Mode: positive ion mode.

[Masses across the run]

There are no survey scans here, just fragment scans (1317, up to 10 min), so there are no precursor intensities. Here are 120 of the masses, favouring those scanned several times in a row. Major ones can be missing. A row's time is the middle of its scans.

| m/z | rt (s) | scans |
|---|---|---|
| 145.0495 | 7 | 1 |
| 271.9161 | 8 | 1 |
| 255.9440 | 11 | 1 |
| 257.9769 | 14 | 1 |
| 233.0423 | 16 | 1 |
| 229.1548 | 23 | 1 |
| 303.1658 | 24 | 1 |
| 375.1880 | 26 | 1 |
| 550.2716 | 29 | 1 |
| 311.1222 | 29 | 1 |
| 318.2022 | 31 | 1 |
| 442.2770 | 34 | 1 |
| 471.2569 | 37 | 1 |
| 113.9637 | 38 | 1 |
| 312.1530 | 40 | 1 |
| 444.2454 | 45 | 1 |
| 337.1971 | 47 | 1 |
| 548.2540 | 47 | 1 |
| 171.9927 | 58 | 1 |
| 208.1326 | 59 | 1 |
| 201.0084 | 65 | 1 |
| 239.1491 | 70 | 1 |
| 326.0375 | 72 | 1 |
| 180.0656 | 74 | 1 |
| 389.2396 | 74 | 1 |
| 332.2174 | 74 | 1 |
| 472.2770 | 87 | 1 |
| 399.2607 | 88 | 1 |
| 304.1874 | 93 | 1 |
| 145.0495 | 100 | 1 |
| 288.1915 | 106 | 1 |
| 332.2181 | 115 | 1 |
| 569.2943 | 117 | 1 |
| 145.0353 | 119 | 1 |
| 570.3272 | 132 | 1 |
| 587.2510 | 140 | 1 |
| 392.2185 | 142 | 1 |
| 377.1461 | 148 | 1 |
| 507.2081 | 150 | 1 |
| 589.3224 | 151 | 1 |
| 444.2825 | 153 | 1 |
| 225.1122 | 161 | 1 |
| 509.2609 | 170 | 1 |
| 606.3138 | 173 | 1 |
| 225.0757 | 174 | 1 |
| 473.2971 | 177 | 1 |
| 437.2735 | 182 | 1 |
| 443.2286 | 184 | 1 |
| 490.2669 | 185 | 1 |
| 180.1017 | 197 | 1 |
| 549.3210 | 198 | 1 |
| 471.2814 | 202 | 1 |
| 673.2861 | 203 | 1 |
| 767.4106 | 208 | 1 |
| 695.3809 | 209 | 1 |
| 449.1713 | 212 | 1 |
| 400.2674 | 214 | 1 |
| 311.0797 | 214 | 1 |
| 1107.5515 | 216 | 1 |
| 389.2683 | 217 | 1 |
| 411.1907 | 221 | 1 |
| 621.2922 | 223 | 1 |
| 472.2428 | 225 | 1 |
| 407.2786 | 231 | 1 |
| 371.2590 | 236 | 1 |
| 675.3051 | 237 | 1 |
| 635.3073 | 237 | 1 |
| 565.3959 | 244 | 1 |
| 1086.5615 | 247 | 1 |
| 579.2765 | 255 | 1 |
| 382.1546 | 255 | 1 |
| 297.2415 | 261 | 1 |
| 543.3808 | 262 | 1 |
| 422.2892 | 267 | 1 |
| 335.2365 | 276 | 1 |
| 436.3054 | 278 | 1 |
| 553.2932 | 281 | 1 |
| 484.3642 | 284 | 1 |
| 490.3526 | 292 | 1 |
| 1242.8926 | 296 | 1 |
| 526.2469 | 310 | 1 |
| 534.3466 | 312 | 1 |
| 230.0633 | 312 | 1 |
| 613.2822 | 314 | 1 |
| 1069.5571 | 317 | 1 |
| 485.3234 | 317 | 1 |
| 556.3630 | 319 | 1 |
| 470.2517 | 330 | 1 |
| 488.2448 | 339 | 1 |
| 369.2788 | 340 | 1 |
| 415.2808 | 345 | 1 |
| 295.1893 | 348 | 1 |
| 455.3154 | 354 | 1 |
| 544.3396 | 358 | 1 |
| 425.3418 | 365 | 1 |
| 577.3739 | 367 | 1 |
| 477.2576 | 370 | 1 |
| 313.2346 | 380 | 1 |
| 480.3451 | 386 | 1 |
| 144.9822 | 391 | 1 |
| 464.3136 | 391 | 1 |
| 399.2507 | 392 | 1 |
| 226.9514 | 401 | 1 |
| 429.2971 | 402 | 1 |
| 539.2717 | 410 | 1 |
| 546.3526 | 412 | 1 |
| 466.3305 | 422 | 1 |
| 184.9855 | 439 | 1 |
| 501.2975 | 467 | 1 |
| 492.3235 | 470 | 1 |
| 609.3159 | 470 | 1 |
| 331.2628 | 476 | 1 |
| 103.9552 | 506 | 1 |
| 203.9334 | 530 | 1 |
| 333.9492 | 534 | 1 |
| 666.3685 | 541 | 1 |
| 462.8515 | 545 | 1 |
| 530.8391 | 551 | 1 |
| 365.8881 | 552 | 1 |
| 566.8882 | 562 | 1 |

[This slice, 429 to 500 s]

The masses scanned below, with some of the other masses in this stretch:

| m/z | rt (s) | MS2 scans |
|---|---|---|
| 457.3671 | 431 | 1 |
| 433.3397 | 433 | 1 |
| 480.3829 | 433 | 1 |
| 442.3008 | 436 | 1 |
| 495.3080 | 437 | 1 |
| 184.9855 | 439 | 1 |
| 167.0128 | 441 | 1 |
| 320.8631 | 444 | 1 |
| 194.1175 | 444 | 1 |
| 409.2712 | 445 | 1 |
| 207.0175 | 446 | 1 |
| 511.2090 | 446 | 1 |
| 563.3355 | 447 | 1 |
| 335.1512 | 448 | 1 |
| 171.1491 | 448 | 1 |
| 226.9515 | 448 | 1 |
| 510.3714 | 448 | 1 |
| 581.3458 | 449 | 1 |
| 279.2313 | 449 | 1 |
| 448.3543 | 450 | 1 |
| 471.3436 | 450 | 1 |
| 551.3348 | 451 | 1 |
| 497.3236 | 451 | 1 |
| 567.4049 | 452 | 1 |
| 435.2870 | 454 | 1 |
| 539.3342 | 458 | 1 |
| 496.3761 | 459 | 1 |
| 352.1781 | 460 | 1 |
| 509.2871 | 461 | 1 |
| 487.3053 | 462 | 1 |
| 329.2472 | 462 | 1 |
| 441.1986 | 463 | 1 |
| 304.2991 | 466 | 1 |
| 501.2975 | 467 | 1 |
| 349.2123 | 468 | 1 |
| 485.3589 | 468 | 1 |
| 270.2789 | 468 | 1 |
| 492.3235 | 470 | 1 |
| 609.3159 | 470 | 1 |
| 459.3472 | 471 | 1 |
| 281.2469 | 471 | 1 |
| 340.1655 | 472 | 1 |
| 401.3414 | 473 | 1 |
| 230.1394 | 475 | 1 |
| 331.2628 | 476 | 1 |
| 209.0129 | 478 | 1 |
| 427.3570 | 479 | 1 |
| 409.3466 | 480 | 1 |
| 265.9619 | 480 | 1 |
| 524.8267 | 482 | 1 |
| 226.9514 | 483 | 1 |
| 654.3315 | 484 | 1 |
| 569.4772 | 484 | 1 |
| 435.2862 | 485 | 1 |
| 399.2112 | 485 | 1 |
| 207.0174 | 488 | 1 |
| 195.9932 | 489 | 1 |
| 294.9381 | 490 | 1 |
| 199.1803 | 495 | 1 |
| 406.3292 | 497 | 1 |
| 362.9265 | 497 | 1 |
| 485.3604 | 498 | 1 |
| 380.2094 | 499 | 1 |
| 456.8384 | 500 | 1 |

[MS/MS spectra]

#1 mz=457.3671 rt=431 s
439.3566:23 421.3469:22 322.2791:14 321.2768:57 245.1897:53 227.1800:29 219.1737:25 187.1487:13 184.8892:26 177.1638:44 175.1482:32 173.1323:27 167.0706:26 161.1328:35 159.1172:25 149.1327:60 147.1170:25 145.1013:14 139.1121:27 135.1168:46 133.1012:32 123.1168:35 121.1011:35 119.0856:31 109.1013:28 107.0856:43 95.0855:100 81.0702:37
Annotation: Ion C30H49O3+, likely [M+H]+ of C30H48O3; structure open.
Fragment ions:
- m/z 81.0702 C6H9+
- m/z 95.0855 C7H11+
- m/z 107.0856 C8H11+
- m/z 109.1013 C8H13+
- m/z 119.0856 C9H11+
- m/z 121.1011 C9H13+
- m/z 123.1168 C9H15+
- m/z 133.1012 C10H13+
- m/z 135.1168 C10H15+
- m/z 139.1121 C9H15O+
- m/z 145.1013 C11H13+
- m/z 147.1170 C11H15+
- m/z 149.1327 C11H17+
- m/z 159.1172 C12H15+
- m/z 161.1328 C12H17+
- m/z 167.0706 C9H11O3+
- m/z 173.1323 C13H17+
- m/z 175.1482 C13H19+
- m/z 177.1638 C13H21+
- m/z 187.1487 C14H19+
- m/z 219.1737 C15H23O+
- m/z 227.1800 C17H23+
- m/z 245.1897 C17H25O+
- m/z 421.3469 C30H45O+ loss of 2 H2O
- m/z 439.3566 C30H47O2+ loss of H2O

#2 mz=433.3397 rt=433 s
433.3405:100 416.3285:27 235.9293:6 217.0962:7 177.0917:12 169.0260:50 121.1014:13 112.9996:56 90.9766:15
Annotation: Ion formula probably C26H45N2O3+. This scan alone may not settle the call.

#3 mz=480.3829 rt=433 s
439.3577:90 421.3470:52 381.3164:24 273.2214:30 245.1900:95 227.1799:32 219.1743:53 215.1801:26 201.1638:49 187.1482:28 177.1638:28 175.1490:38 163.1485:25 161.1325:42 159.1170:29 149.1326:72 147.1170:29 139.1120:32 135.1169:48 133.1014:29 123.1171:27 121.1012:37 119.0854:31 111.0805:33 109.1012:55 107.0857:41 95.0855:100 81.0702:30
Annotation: Ion formula probably C32H50NO2+.
Fragment ions:
- m/z 81.0702 C6H9+
- m/z 95.0855 C7H11+
- m/z 107.0857 C8H11+
- m/z 109.1012 C8H13+
- m/z 111.0805 C7H11O+
- m/z 119.0854 C9H11+
- m/z 121.1012 C9H13+
- m/z 123.1171 C9H15+
- m/z 133.1014 C10H13+
- m/z 135.1169 C10H15+
- m/z 139.1120 C9H15O+
- m/z 147.1170 C11H15+
- m/z 149.1326 C11H17+
- m/z 159.1170 C12H15+
- m/z 161.1325 C12H17+
- m/z 163.1485 C12H19+
- m/z 175.1490 C13H19+
- m/z 177.1638 C13H21+
- m/z 187.1482 C14H19+
- m/z 201.1638 C15H21+
- m/z 215.1801 C16H23+
- m/z 219.1743 C15H23O+
- m/z 227.1799 C17H23+
- m/z 245.1900 C17H25O+
- m/z 273.2214 C19H29O+
- m/z 381.3164 C27H41O+ loss of C5H9NO
- m/z 421.3470 C30H45O+ loss of C2H5NO
- m/z 439.3577 C30H47O2+ loss of C2H3N

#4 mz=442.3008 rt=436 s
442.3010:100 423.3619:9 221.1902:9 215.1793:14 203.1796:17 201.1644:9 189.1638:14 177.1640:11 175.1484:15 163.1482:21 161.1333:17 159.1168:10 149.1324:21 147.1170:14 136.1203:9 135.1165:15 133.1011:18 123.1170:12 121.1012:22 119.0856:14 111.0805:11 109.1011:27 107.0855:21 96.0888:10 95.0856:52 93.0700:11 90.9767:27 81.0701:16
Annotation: Ion formula probably C26H42NaO4+. What was isolated is the M+1 isotope of that ion.

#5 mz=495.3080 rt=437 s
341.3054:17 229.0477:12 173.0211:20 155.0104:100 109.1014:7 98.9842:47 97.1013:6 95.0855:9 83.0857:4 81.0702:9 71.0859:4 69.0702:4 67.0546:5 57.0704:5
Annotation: Ion C24H48O8P+, likely [M+H]+ of C24H47O8P; structure open.
Fragment ions:
- m/z 57.0704 C4H9+
- m/z 67.0546 C5H7+
- m/z 69.0702 C5H9+
- m/z 71.0859 C5H11+
- m/z 81.0702 C6H9+
- m/z 83.0857 C6H11+
- m/z 95.0855 C7H11+
- m/z 97.1013 C7H13+
- m/z 98.9842 H4O4P+
- m/z 109.1014 C8H13+
- m/z 155.0104 C3H8O5P+
- m/z 173.0211 C3H10O6P+
- m/z 229.0477 C6H14O7P+
- m/z 341.3054 C21H41O3+

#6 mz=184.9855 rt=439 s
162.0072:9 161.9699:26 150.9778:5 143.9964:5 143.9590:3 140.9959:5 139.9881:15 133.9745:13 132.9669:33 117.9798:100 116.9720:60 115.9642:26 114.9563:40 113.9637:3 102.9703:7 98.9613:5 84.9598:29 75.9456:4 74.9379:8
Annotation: Reads as inorganic or metal-containing ion.

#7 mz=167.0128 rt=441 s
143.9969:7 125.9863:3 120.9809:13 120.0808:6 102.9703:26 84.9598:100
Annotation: Reads as inorganic or metal-containing ion.

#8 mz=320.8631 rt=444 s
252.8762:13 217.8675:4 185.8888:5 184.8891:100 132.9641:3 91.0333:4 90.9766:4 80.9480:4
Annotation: Reads as inorganic or metal-containing ion.

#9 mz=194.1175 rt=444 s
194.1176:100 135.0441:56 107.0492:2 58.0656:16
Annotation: Tentatively (4-carboxyphenyl)methyl-trimethylazanium, C[N+](C)(C)Cc1ccc(C(=O)O)cc1 (C11H16NO2, [M]+).
Fragment ions:
- m/z 58.0656 C3H8N+
- m/z 107.0492 C7H7O+ loss of C4H9NO
- m/z 135.0441 C8H7O2+ loss of C3H9N
- m/z 194.1176 C11H16NO2+ (precursor)
Structure candidates for C11H16NO2 [M]+, most likely first:
- (4-carboxyphenyl)methyl-trimethylazanium, C[N+](C)(C)Cc1ccc(C(=O)O)cc1, p=0.58
- (3-carboxyphenyl)methyl-trimethylazanium, C[N+](C)(C)Cc1cccc(C(=O)O)c1, p=0.06
- other, p=0.36

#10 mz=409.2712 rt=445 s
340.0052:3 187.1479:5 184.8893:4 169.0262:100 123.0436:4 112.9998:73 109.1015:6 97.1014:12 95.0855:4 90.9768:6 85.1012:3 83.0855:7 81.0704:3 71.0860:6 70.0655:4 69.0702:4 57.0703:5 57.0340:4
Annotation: Ion C20H42O6P+, likely [M+H]+ of C20H41O6P; structure open.
Fragment ions:
- m/z 57.0340 C3H5O+
- m/z 57.0703 C4H9+
- m/z 69.0702 C5H9+
- m/z 71.0860 C5H11+
- m/z 83.0855 C6H11+
- m/z 97.1014 C7H13+
- m/z 109.1015 C8H13+
- m/z 112.9998 CH6O4P+
- m/z 123.0436 C7H7O2+
- m/z 169.0262 C4H10O5P+
- m/z 187.1479 C14H19+
Structure candidates for C20H41O6P [M+H]+, most likely first:
- CCCCCCCCCCCCCCCC1OCC(COP(=O)(O)OC)O1 (in silico), p=0.19
- other, p=0.81

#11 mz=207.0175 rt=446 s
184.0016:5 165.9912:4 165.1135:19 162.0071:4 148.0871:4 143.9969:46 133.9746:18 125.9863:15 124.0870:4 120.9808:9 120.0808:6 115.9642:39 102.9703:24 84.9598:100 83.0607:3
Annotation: Reads as inorganic or metal-containing ion.

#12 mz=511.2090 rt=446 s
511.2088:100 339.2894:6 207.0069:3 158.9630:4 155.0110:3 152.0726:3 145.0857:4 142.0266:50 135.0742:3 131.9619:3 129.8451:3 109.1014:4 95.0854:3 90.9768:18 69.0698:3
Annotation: Ion formula probably C30H32NaO6+. This scan alone may not settle the call.
Fragment ions:
- m/z 69.0698 C5H9+
- m/z 95.0854 C7H11+
- m/z 109.1014 C8H13+
- m/z 142.0266 C6H6O4+•
- m/z 145.0857 C7H13O3+
- m/z 511.2088 C30H32NaO6+ (precursor)

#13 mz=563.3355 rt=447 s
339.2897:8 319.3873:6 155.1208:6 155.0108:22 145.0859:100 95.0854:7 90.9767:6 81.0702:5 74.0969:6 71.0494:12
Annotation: Ion formula probably C28H52O9P+.
Fragment ions:
- m/z 71.0494 C4H7O+
- m/z 81.0702 C6H9+
- m/z 95.0854 C7H11+
- m/z 145.0859 C7H13O3+
- m/z 155.0108 C3H8O5P+
- m/z 339.2897 C21H39O3+

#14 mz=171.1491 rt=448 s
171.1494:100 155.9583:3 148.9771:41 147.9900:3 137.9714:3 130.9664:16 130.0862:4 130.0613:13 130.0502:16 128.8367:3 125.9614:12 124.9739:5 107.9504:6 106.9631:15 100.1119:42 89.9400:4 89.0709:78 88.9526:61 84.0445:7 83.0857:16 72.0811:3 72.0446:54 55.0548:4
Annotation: Ion C9H19N2O+, likely [M+H]+ of C9H18N2O; structure open.
Fragment ions:
- m/z 55.0548 C4H7+
- m/z 72.0446 C3H6NO+ loss of C6H13N
- m/z 72.0811 C4H10N+ loss of C5H9NO
- m/z 83.0857 C6H11+ loss of C3H8N2O
- m/z 84.0445 C4H6NO+ loss of C5H13N
- m/z 89.0709 C3H9N2O+ loss of C6H10
- m/z 100.1119 C6H14N+ loss of C3H5NO
- m/z 171.1494 C9H19N2O+ (precursor)
Structure candidates for C9H18N2O [M+H]+, most likely first:
- 3-Cyclohexyl-1,1-dimethylurea, CN(C)C(=O)NC1CCCCC1, p=0.32
- 1-Cyclohexyl-3-ethylurea, CCNC(=O)NC1CCCCC1, p=0.04
- other, p=0.64

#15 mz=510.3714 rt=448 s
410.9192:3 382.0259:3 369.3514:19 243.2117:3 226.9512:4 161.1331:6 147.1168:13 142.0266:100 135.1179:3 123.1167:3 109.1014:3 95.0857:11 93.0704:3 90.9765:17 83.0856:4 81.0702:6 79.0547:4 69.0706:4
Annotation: [M+H]+ of C29H52NO4P; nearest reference CC(C)CCCC(C)C1CCC2C3CC=C4CC(OP(=O)(O)OCCN)CCC4(C)C3CCC12C, or a close isomer.
Fragment ions:
- m/z 69.0706 C5H9+
- m/z 79.0547 C6H7+
- m/z 81.0702 C6H9+
- m/z 83.0856 C6H11+
- m/z 93.0704 C7H9+
- m/z 95.0857 C7H11+
- m/z 109.1014 C8H13+
- m/z 123.1167 C9H15+
- m/z 135.1179 C10H15+
- m/z 142.0266 C2H9NO4P+
- m/z 147.1168 C11H15+
- m/z 161.1331 C12H17+
- m/z 243.2117 C18H27+
- m/z 369.3514 C27H45+

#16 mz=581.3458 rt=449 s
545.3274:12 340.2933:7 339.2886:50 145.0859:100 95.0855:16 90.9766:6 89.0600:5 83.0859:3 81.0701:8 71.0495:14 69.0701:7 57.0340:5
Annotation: Ion C28H54O10P+, likely [M+H]+ of C28H53O10P; structure open. Class: Glycerophospholipids.
Fragment ions:
- m/z 57.0340 C3H5O+
- m/z 69.0701 C5H9+
- m/z 71.0495 C4H7O+
- m/z 81.0701 C6H9+
- m/z 89.0600 C4H9O2+
- m/z 95.0855 C7H11+
- m/z 145.0859 C7H13O3+
- m/z 339.2886 C21H39O3+

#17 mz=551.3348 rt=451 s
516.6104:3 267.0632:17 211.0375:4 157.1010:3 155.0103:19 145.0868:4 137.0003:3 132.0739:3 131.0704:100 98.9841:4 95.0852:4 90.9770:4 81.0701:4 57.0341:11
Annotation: Ion formula probably C27H52O9P+.
Fragment ions:
- m/z 57.0341 C3H5O+
- m/z 131.0704 C6H11O3+
- m/z 155.0103 C3H8O5P+
- m/z 211.0375 C6H12O6P+
- m/z 267.0632 C9H16O7P+

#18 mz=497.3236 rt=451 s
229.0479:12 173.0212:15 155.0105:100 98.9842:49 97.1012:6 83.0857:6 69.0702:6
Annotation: [M+H]+ of LPG O-18:1, C24H49O8P.
Fragment ions:
- m/z 69.0702 C5H9+
- m/z 83.0857 C6H11+
- m/z 97.1012 C7H13+
- m/z 98.9842 H4O4P+
- m/z 155.0105 C3H8O5P+
- m/z 173.0212 C3H10O6P+
- m/z 229.0479 C6H14O7P+

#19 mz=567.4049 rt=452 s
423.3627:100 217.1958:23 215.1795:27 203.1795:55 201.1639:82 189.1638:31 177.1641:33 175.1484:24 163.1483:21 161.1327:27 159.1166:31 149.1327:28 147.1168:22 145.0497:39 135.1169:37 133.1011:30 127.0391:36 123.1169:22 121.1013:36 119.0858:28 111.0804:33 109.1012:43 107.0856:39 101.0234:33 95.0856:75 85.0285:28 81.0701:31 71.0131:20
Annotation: The ion is C36H55O5+.
Fragment ions:
- m/z 71.0131 C3H3O2+
- m/z 81.0701 C6H9+
- m/z 85.0285 C4H5O2+
- m/z 95.0856 C7H11+
- m/z 101.0234 C4H5O3+
- m/z 107.0856 C8H11+
- m/z 109.1012 C8H13+
- m/z 111.0804 C7H11O+
- m/z 119.0858 C9H11+
- m/z 121.1013 C9H13+
- m/z 123.1169 C9H15+
- m/z 127.0391 C6H7O3+
- m/z 133.1011 C10H13+
- m/z 135.1169 C10H15+
- m/z 145.0497 C6H9O4+
- m/z 147.1168 C11H15+
- m/z 149.1327 C11H17+
- m/z 159.1166 C12H15+
- m/z 161.1327 C12H17+
- m/z 163.1483 C12H19+
- m/z 175.1484 C13H19+
- m/z 177.1641 C13H21+
- m/z 189.1638 C14H21+
- m/z 201.1639 C15H21+
- m/z 203.1795 C15H23+
- m/z 215.1795 C16H23+
- m/z 217.1958 C16H25+
- m/z 423.3627 C30H47O+

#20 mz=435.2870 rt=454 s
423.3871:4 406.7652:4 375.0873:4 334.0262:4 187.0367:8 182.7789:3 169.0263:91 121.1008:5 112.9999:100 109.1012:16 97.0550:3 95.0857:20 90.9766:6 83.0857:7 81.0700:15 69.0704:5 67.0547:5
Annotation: Ion C22H44O6P+, likely [M+H]+ of C22H43O6P; structure open.
Fragment ions:
- m/z 67.0547 C5H7+
- m/z 69.0704 C5H9+
- m/z 81.0700 C6H9+
- m/z 83.0857 C6H11+
- m/z 95.0857 C7H11+
- m/z 109.1012 C8H13+
- m/z 112.9999 CH6O4P+
- m/z 121.1008 C9H13+
- m/z 169.0263 C4H10O5P+
- m/z 187.0367 C4H12O6P+
Structure candidates for C22H43O6P [M+H]+, most likely first:
- CCCCCCCCC=CCCCCCCC=COCC(O)COP(=O)(O)OC (in silico), p=0.15
- other, p=0.85

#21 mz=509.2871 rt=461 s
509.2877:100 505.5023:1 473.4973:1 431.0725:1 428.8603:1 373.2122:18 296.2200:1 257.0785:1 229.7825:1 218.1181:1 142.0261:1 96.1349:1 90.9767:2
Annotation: The ion is C29H42NaO6+. Another ion of the same compound would help confirm this.
Fragment ions:
- m/z 257.0785 C13H14NaO4+
- m/z 373.2122 C24H30NaO2+
- m/z 509.2877 C29H42NaO6+ (precursor)

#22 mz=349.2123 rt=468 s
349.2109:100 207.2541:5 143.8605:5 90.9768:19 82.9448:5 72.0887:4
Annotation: Ion formula probably C19H29N2O4+. This scan alone may not settle the call.

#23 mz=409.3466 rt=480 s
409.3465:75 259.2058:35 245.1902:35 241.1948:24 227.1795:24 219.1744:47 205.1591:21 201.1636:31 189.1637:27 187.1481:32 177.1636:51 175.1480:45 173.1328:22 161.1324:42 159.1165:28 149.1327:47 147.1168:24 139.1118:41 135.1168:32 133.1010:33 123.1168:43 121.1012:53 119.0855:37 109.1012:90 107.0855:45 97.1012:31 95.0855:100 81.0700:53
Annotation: The ion is C29H45O+.
Fragment ions:
- m/z 81.0700 C6H9+
- m/z 95.0855 C7H11+
- m/z 97.1012 C7H13+
- m/z 107.0855 C8H11+
- m/z 109.1012 C8H13+
- m/z 119.0855 C9H11+
- m/z 121.1012 C9H13+
- m/z 123.1168 C9H15+
- m/z 133.1010 C10H13+
- m/z 135.1168 C10H15+
- m/z 139.1118 C9H15O+
- m/z 147.1168 C11H15+
- m/z 149.1327 C11H17+
- m/z 159.1165 C12H15+
- m/z 161.1324 C12H17+
- m/z 173.1328 C13H17+
- m/z 175.1480 C13H19+
- m/z 177.1636 C13H21+
- m/z 187.1481 C14H19+
- m/z 189.1637 C14H21+
- m/z 201.1636 C15H21+
- m/z 205.1591 C14H21O+
- m/z 219.1744 C15H23O+
- m/z 227.1795 C17H23+
- m/z 241.1948 C18H25+
- m/z 245.1902 C17H25O+
- m/z 259.2058 C18H27O+
- m/z 409.3465 C29H45O+ (precursor)

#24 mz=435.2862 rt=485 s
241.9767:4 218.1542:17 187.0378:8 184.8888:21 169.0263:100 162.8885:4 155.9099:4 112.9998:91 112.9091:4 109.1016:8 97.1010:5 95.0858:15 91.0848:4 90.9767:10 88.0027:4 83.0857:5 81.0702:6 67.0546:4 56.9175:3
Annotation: Ion C22H44O6P+, likely [M+H]+ of C22H43O6P; structure open.
Fragment ions:
- m/z 81.0702 C6H9+
- m/z 83.0857 C6H11+
- m/z 95.0858 C7H11+
- m/z 97.1010 C7H13+
- m/z 109.1016 C8H13+
- m/z 112.9998 CH6O4P+
- m/z 169.0263 C4H10O5P+
Structure candidates for C22H43O6P [M+H]+, most likely first:
- CCCCCCCCC=CCCCCCCC=COCC(O)COP(=O)(O)OC (in silico), p=0.15
- other, p=0.85

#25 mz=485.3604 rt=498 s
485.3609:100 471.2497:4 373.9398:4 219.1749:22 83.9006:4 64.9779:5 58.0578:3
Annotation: Ion formula probably C29H50NaO4+. Another ion of the same compound would help confirm this.
Fragment ions:
- m/z 219.1749 C15H23O+
- m/z 485.3609 C29H50NaO4+ (precursor)

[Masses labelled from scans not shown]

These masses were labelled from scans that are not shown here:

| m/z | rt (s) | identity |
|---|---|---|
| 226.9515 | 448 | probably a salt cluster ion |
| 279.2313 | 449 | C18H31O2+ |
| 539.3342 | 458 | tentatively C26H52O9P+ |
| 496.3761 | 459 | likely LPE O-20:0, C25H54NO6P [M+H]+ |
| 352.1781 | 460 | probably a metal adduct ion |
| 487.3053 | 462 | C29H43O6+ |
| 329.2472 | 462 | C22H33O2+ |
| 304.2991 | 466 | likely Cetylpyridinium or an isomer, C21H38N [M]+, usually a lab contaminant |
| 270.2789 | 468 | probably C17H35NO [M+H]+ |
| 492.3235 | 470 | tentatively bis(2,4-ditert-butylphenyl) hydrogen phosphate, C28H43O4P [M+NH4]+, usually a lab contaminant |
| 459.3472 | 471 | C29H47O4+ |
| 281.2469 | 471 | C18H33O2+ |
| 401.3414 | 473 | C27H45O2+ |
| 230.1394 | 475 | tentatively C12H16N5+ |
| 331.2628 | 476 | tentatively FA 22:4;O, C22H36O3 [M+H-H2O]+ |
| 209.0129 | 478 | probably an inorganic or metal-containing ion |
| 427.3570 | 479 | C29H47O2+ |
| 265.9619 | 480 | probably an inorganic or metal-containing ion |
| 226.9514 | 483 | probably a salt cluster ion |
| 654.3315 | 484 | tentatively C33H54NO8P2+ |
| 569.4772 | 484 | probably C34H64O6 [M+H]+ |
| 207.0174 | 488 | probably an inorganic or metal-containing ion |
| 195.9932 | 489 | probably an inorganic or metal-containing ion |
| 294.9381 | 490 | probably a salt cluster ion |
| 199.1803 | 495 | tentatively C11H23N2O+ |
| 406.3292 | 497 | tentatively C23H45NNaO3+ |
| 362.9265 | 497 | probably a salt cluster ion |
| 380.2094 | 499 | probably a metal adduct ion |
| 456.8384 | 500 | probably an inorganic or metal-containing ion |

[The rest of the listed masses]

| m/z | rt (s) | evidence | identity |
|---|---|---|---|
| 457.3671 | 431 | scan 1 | probably C30H48O3 [M+H]+ |
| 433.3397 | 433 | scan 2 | tentatively C26H45N2O3+ |
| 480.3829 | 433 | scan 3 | tentatively C32H50NO2+ |
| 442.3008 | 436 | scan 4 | perhaps an isotope peak of C26H42NaO4+ |
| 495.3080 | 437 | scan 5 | probably C24H47O8P [M+H]+ |
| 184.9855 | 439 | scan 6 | probably an inorganic or metal-containing ion |
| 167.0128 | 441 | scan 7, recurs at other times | probably an inorganic or metal-containing ion (perhaps background, or a peak's tail) |
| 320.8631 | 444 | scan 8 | probably an inorganic or metal-containing ion |
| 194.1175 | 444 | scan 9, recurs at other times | tentatively (4-carboxyphenyl)methyl-trimethylazanium, C11H16NO2 [M]+, usually a lab contaminant (perhaps background, or a peak's tail) |
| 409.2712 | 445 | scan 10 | probably C20H41O6P [M+H]+ |
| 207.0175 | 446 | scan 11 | probably an inorganic or metal-containing ion |
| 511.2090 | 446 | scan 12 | tentatively C30H32NaO6+ |
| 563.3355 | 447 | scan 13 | tentatively C28H52O9P+ |
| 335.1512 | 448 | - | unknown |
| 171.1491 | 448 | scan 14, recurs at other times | probably C9H18N2O [M+H]+ (perhaps background, or a peak's tail) |
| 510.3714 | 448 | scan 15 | tentatively CC(C)CCCC(C)C1CCC2C3CC=C4CC(OP(=O)(O)OCCN)CCC4(C)C3CCC12C or an isomer, C29H52NO4P [M+H]+ |
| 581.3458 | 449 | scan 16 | probably C28H53O10P [M+H]+ |
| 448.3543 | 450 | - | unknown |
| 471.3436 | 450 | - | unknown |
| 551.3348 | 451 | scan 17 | tentatively C27H52O9P+ |
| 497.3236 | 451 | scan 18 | LPG O-18:1, C24H49O8P [M+H]+ |
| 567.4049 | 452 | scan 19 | C36H55O5+ |
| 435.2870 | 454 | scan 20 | probably C22H43O6P [M+H]+ |
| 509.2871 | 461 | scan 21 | probably C29H42NaO6+ |
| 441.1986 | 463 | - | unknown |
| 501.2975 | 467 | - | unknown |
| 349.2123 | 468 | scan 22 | tentatively C19H29N2O4+ |
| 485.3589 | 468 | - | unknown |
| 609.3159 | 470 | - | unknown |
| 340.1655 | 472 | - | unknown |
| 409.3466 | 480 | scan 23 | C29H45O+ |
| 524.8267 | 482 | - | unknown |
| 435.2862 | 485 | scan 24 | probably C22H43O6P [M+H]+ |
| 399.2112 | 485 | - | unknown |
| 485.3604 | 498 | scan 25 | tentatively C29H50NaO4+ |